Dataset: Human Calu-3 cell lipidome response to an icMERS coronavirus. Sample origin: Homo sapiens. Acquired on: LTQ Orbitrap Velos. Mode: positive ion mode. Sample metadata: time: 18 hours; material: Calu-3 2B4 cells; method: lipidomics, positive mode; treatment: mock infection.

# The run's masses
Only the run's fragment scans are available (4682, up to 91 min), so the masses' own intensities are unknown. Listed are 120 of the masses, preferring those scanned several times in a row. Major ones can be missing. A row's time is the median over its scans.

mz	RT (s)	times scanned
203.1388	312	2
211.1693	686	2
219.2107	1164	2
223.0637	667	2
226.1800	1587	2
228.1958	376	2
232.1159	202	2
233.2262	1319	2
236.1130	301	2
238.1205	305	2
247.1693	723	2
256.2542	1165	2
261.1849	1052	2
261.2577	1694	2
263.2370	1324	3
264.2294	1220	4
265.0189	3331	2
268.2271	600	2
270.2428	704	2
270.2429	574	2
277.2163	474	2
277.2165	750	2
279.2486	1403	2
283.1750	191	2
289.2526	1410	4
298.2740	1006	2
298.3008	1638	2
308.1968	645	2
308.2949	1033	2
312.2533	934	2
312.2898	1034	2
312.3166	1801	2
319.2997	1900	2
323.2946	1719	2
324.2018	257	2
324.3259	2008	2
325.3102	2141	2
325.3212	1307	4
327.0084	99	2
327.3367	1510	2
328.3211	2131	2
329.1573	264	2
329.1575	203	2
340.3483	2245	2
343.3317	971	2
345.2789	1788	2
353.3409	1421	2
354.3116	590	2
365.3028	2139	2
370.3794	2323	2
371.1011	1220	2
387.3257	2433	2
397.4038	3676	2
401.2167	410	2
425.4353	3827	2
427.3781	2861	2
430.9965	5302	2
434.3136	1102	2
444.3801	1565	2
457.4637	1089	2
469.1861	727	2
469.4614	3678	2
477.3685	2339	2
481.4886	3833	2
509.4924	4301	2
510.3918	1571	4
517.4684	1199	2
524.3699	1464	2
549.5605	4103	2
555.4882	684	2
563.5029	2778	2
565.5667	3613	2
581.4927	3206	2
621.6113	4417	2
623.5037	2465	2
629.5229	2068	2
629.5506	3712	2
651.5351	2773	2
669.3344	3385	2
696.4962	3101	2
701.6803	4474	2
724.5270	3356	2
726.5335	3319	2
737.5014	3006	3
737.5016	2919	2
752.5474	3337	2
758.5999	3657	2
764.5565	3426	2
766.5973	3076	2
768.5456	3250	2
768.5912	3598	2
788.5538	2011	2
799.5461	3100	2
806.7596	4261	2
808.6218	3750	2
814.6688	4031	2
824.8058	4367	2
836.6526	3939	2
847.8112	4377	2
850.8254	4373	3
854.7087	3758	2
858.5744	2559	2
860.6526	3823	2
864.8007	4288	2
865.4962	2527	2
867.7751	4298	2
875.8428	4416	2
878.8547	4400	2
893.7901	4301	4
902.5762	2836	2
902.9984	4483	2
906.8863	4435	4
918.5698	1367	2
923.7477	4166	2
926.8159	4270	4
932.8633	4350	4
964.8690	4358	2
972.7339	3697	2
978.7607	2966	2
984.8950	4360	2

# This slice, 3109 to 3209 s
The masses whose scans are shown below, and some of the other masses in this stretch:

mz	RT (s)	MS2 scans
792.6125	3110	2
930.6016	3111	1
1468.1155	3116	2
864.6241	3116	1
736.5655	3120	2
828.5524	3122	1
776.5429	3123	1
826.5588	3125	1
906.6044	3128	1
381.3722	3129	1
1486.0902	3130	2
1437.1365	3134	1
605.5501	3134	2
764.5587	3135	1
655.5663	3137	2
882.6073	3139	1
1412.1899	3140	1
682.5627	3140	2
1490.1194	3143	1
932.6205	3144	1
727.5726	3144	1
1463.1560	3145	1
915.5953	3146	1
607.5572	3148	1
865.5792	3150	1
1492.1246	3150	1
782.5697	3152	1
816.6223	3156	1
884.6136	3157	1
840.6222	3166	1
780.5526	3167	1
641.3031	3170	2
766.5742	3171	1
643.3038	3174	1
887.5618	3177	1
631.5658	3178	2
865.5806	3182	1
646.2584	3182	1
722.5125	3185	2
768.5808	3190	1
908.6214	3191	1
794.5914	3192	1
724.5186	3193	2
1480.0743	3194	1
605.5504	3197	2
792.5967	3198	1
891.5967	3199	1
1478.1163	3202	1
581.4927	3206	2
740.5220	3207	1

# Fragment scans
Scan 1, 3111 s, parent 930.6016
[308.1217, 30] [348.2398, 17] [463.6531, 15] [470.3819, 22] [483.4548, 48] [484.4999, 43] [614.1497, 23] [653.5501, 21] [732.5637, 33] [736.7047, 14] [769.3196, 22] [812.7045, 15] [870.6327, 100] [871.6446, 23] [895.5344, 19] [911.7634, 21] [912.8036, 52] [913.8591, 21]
Tentative composition C47H90NNaO13P+. This ion alone may not settle the call.

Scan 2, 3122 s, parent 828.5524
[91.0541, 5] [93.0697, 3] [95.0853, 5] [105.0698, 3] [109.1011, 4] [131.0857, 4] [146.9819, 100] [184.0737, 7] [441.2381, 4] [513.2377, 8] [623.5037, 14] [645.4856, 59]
Lipid PC 38:6 (C46H80NO8P, [M+Na]+); chains and positions are not fixed. (p = 0.92).
Peak formulas, by exact mass:
513.2377 C27H39NaO6P+
146.9819 C2H5NaO4P+
109.1011 C8H13+
95.0853 C7H11+
91.0541 C7H7+

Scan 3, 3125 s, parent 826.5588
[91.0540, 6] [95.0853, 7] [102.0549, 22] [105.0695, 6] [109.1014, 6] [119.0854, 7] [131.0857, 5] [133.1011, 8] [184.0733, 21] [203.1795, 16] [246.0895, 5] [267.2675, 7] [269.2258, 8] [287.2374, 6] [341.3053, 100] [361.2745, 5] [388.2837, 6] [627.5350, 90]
C45H81NO10P+; most likely C45H80NO10P as [M+H]+. No structure assigned. (p = 0.96). Class: Glycerophospholipids.
Peak formulas, by exact mass:
627.5350 C41H71O4+
388.2837 C24H38NO3+
361.2745 C23H37O3+
341.3053 C21H41O3+
287.2374 C20H31O+
269.2258 C20H29+
267.2675 C18H35O+
246.0895 C10H17NO4P+
203.1795 C15H23+
184.0733 C5H15NO4P+
133.1011 C10H13+
131.0857 C10H11+
119.0854 C9H11+
109.1014 C8H13+
105.0695 C8H9+
102.0549 C4H8NO2+
95.0853 C7H11+
91.0540 C7H7+
Candidates for C45H80NO10P [M+H]+, with the chance of each:
CCCCCC=CCC=CCC=CCC=CCCCC(=O)OC(COC(=O)CCCCCCCCCCCCCCCCC)COP(=O)(O)OCCNCC(=O)O 0.24
not listed 0.76

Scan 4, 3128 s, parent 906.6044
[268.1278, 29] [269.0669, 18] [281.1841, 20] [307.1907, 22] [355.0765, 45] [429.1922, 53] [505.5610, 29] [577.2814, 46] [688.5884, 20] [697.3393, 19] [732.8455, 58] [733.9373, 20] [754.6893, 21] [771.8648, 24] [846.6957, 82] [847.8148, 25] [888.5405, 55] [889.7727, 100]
Tentative composition C47H89NO13P+. This ion alone may not settle the call. Much of the strong signal is not assigned to this ion.

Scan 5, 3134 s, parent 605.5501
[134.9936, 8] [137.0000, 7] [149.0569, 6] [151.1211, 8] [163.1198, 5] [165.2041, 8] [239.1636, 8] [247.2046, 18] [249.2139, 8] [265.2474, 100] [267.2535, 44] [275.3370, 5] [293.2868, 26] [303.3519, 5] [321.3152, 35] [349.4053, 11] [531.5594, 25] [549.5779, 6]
Tentative composition C39H73O4+.

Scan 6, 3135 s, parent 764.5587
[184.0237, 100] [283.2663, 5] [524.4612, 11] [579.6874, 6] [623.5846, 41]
Tentative composition C44H79NO7P+. This scan alone may not settle the call.

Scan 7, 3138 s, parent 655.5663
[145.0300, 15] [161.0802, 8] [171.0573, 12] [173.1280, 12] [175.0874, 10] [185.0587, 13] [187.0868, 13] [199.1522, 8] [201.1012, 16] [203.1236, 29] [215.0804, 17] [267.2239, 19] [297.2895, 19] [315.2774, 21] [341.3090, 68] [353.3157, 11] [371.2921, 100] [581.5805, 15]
Composition C43H75O4+; not identified further. This scan alone may not settle the call.

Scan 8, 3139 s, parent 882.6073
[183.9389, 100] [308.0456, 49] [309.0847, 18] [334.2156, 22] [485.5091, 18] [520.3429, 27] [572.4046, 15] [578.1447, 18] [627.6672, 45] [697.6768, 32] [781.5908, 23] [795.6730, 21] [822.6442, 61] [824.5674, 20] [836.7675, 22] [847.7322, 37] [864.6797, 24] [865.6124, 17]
Tentative composition C45H89NO13P+. This ion alone may not settle the call.

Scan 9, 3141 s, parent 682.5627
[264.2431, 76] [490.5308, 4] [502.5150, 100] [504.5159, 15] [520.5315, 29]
Likely inorganic or metal-containing ion. (p = 0.80)

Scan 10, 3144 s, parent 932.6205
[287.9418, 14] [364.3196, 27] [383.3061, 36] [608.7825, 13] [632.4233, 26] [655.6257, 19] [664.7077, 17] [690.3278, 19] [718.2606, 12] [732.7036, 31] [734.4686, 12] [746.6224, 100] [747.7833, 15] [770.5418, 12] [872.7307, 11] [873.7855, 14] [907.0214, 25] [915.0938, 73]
Tentative composition C49H91NO13P+. This scan alone may not settle the call. Much of the strong signal is not assigned to this ion.

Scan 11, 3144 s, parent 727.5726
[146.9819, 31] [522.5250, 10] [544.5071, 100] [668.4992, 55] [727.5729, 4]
C39H81N2NaO6P+; most likely C39H81N2O6P as [M+Na]+. No structure assigned. (p = 0.94). Class: Sphingolipids.
Peak formulas, by exact mass:
727.5729 C39H81N2NaO6P+ precursor
668.4992 C36H72NNaO6P+ loss of C3H9N
522.5250 C34H68NO2+
146.9819 C2H5NaO4P+

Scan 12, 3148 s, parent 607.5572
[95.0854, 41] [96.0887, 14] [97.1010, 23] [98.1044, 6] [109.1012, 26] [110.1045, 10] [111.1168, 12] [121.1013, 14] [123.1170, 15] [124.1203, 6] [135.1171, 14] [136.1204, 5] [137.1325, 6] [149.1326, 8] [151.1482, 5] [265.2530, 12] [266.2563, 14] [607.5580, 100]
Tentative composition C39H73O4+.

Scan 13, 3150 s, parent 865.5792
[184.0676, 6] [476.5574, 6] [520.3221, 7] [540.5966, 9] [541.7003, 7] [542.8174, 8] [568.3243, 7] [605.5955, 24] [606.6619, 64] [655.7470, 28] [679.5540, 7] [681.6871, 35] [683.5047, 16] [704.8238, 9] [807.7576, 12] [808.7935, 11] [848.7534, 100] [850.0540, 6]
Tentative composition C45H86O13P+. This ion alone may not settle the call. Much of the strong signal is not assigned to this ion.

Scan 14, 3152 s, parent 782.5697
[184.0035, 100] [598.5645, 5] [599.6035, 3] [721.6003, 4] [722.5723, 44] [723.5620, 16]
Probably PC 36:4, C44H80NO8P, as [M+H]+. (p = 0.84)

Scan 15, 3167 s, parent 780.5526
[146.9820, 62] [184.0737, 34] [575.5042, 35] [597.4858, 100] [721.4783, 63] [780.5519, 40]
C42H80NNaO8P+; most likely C42H80NO8P as [M+Na]+. No structure assigned. (p = 0.96). Class: Glycerophospholipids.
Peak formulas, by exact mass:
780.5519 C42H80NNaO8P+ precursor
721.4783 C39H71NaO8P+ loss of C3H9N
575.5042 C37H67O4+
146.9820 C2H5NaO4P+

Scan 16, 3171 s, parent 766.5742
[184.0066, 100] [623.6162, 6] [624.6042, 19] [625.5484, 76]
Tentative composition C44H81NO7P+. (p = 0.62)

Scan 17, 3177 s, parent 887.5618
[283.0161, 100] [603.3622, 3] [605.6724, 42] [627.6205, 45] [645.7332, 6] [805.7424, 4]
Probably PI 36:1, C45H85O13P, as [M+Na]+. (p = 0.80)

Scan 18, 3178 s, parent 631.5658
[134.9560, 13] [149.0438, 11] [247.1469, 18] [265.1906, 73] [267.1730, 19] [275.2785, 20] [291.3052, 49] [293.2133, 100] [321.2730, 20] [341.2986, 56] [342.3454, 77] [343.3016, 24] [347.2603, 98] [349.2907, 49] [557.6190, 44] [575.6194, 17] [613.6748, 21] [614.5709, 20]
Tentative composition C41H75O4+.

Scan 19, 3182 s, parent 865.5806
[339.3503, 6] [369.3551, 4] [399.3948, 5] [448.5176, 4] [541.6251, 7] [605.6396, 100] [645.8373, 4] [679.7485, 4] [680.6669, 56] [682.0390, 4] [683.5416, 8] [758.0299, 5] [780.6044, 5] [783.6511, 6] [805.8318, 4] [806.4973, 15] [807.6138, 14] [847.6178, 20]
Comes out with scan 17, and together they fit one molecule, C45H85O13P, as [M+Na]+ there and [M+H]+ here. So this ion is probably C45H86O13P+.

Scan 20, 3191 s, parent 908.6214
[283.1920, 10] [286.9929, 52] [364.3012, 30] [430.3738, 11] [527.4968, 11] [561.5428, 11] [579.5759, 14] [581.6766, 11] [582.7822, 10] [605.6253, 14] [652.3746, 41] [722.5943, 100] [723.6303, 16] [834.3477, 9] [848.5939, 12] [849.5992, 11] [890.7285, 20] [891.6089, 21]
Tentative composition C47H91NO13P+. This ion alone may not settle the call. (p = 0.63).
Peak formulas, by exact mass:
722.5943 C43H80NO7+
605.6253 C41H81O2+
579.5759 C41H73N+•
364.3012 C26H38N+

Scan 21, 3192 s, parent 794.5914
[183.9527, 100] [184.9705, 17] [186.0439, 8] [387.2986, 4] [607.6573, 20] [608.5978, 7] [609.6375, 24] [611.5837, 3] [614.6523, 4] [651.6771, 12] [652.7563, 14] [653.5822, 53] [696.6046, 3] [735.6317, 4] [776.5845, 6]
Tentative composition C42H85NO10P+. Much of the strong signal is not assigned to this ion.

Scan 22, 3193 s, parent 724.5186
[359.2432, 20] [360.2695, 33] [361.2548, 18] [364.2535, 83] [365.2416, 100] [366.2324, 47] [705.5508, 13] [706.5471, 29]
Tentative composition C41H73NO7P+. The selected precursor is its M+2 isotope peak. (p = 0.60)

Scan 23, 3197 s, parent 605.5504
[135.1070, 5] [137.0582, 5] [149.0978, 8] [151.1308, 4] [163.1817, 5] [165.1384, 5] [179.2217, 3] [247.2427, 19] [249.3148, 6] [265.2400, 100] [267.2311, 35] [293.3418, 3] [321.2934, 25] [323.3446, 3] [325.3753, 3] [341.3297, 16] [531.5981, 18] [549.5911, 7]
Composition C39H73O4+; not identified further. This scan alone may not settle the call.

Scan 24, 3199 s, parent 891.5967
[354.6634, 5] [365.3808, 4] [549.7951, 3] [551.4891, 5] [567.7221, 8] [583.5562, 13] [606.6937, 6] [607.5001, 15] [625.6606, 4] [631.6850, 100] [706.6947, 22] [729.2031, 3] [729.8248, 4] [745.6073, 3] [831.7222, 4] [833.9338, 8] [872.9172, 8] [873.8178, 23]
Tentative composition C47H88O13P+. This scan alone may not settle the call. Much of the strong signal is not assigned to this ion.

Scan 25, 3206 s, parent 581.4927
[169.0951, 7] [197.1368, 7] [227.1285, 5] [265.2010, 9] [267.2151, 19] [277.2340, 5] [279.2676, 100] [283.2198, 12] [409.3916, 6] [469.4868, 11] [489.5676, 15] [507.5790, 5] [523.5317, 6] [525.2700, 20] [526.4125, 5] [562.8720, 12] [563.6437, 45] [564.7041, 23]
Tentative composition C39H65O3+.

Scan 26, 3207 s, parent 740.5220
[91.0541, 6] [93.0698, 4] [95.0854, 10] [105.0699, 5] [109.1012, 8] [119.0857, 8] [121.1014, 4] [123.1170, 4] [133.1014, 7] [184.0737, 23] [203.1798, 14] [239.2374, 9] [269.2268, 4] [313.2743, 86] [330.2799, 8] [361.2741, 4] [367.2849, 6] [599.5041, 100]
Composition C41H75NO8P+; not identified further. (p = 1.00). Class: Glycerophospholipids.
Peak formulas, by exact mass:
599.5041 C39H67O4+
367.2849 C22H39O4+
330.2799 C22H36NO+
313.2743 C19H37O3+
269.2268 C20H29+
239.2374 C16H31O+
203.1798 C15H23+
184.0737 C5H15NO4P+
133.1014 C10H13+
123.1170 C9H15+
121.1014 C9H13+
119.0857 C9H11+
109.1012 C8H13+
105.0699 C8H9+
95.0854 C7H11+
93.0698 C7H9+
91.0541 C7H7+

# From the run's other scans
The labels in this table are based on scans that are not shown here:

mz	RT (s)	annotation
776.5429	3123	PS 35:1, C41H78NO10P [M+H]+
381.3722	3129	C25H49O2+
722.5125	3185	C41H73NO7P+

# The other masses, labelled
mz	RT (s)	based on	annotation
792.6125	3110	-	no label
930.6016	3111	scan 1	tentatively C47H90NNaO13P+
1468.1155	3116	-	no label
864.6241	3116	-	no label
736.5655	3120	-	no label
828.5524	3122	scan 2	PC 38:6, C46H80NO8P [M+Na]+
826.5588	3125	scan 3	probably C45H80NO10P [M+H]+
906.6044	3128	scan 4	tentatively C47H89NO13P+ (the spectrum may be mixed)
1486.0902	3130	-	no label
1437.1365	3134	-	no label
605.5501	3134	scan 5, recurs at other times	tentatively C39H73O4+ (perhaps background, or a peak's tail)
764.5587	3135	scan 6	tentatively C44H79NO7P+
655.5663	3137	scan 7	probably C43H75O4+
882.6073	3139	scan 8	tentatively C45H89NO13P+
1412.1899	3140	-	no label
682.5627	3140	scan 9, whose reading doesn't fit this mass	no label
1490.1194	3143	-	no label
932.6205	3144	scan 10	tentatively C49H91NO13P+ (the spectrum may be mixed)
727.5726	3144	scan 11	probably C39H81N2O6P [M+Na]+
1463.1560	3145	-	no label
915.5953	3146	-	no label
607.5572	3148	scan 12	perhaps an isotope peak of C39H73O4+
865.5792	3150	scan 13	tentatively C45H86O13P+ (the spectrum may be mixed)
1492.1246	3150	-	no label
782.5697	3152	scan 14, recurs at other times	likely PC 36:4, C44H80NO8P [M+H]+ (perhaps background, or a peak's tail)
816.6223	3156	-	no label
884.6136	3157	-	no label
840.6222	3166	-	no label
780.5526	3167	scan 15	probably C42H80NO8P [M+Na]+
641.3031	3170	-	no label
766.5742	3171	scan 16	tentatively C44H81NO7P+
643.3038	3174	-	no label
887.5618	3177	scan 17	likely PI 36:1, C45H85O13P [M+Na]+
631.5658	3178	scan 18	tentatively C41H75O4+
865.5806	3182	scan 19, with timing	probably [M+H]+ of the molecule that gives 887.5618 (likely PI 36:1)
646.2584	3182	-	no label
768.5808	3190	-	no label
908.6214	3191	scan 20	tentatively C47H91NO13P+
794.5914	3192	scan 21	tentatively C42H85NO10P+ (the spectrum may be mixed)
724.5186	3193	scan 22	perhaps an isotope peak of C41H73NO7P+
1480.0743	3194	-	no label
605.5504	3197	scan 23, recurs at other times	probably C39H73O4+ (perhaps background, or a peak's tail)
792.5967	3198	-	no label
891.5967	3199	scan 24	tentatively C47H88O13P+ (the spectrum may be mixed)
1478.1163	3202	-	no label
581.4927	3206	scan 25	tentatively C39H65O3+
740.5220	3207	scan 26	C41H75NO8P+

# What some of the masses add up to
- At 3177 s, 2 masses probably come from one molecule, likely PI 36:1 (C45H85O13P): 887.5618 [M+Na]+ and 865.5806 [M+H]+.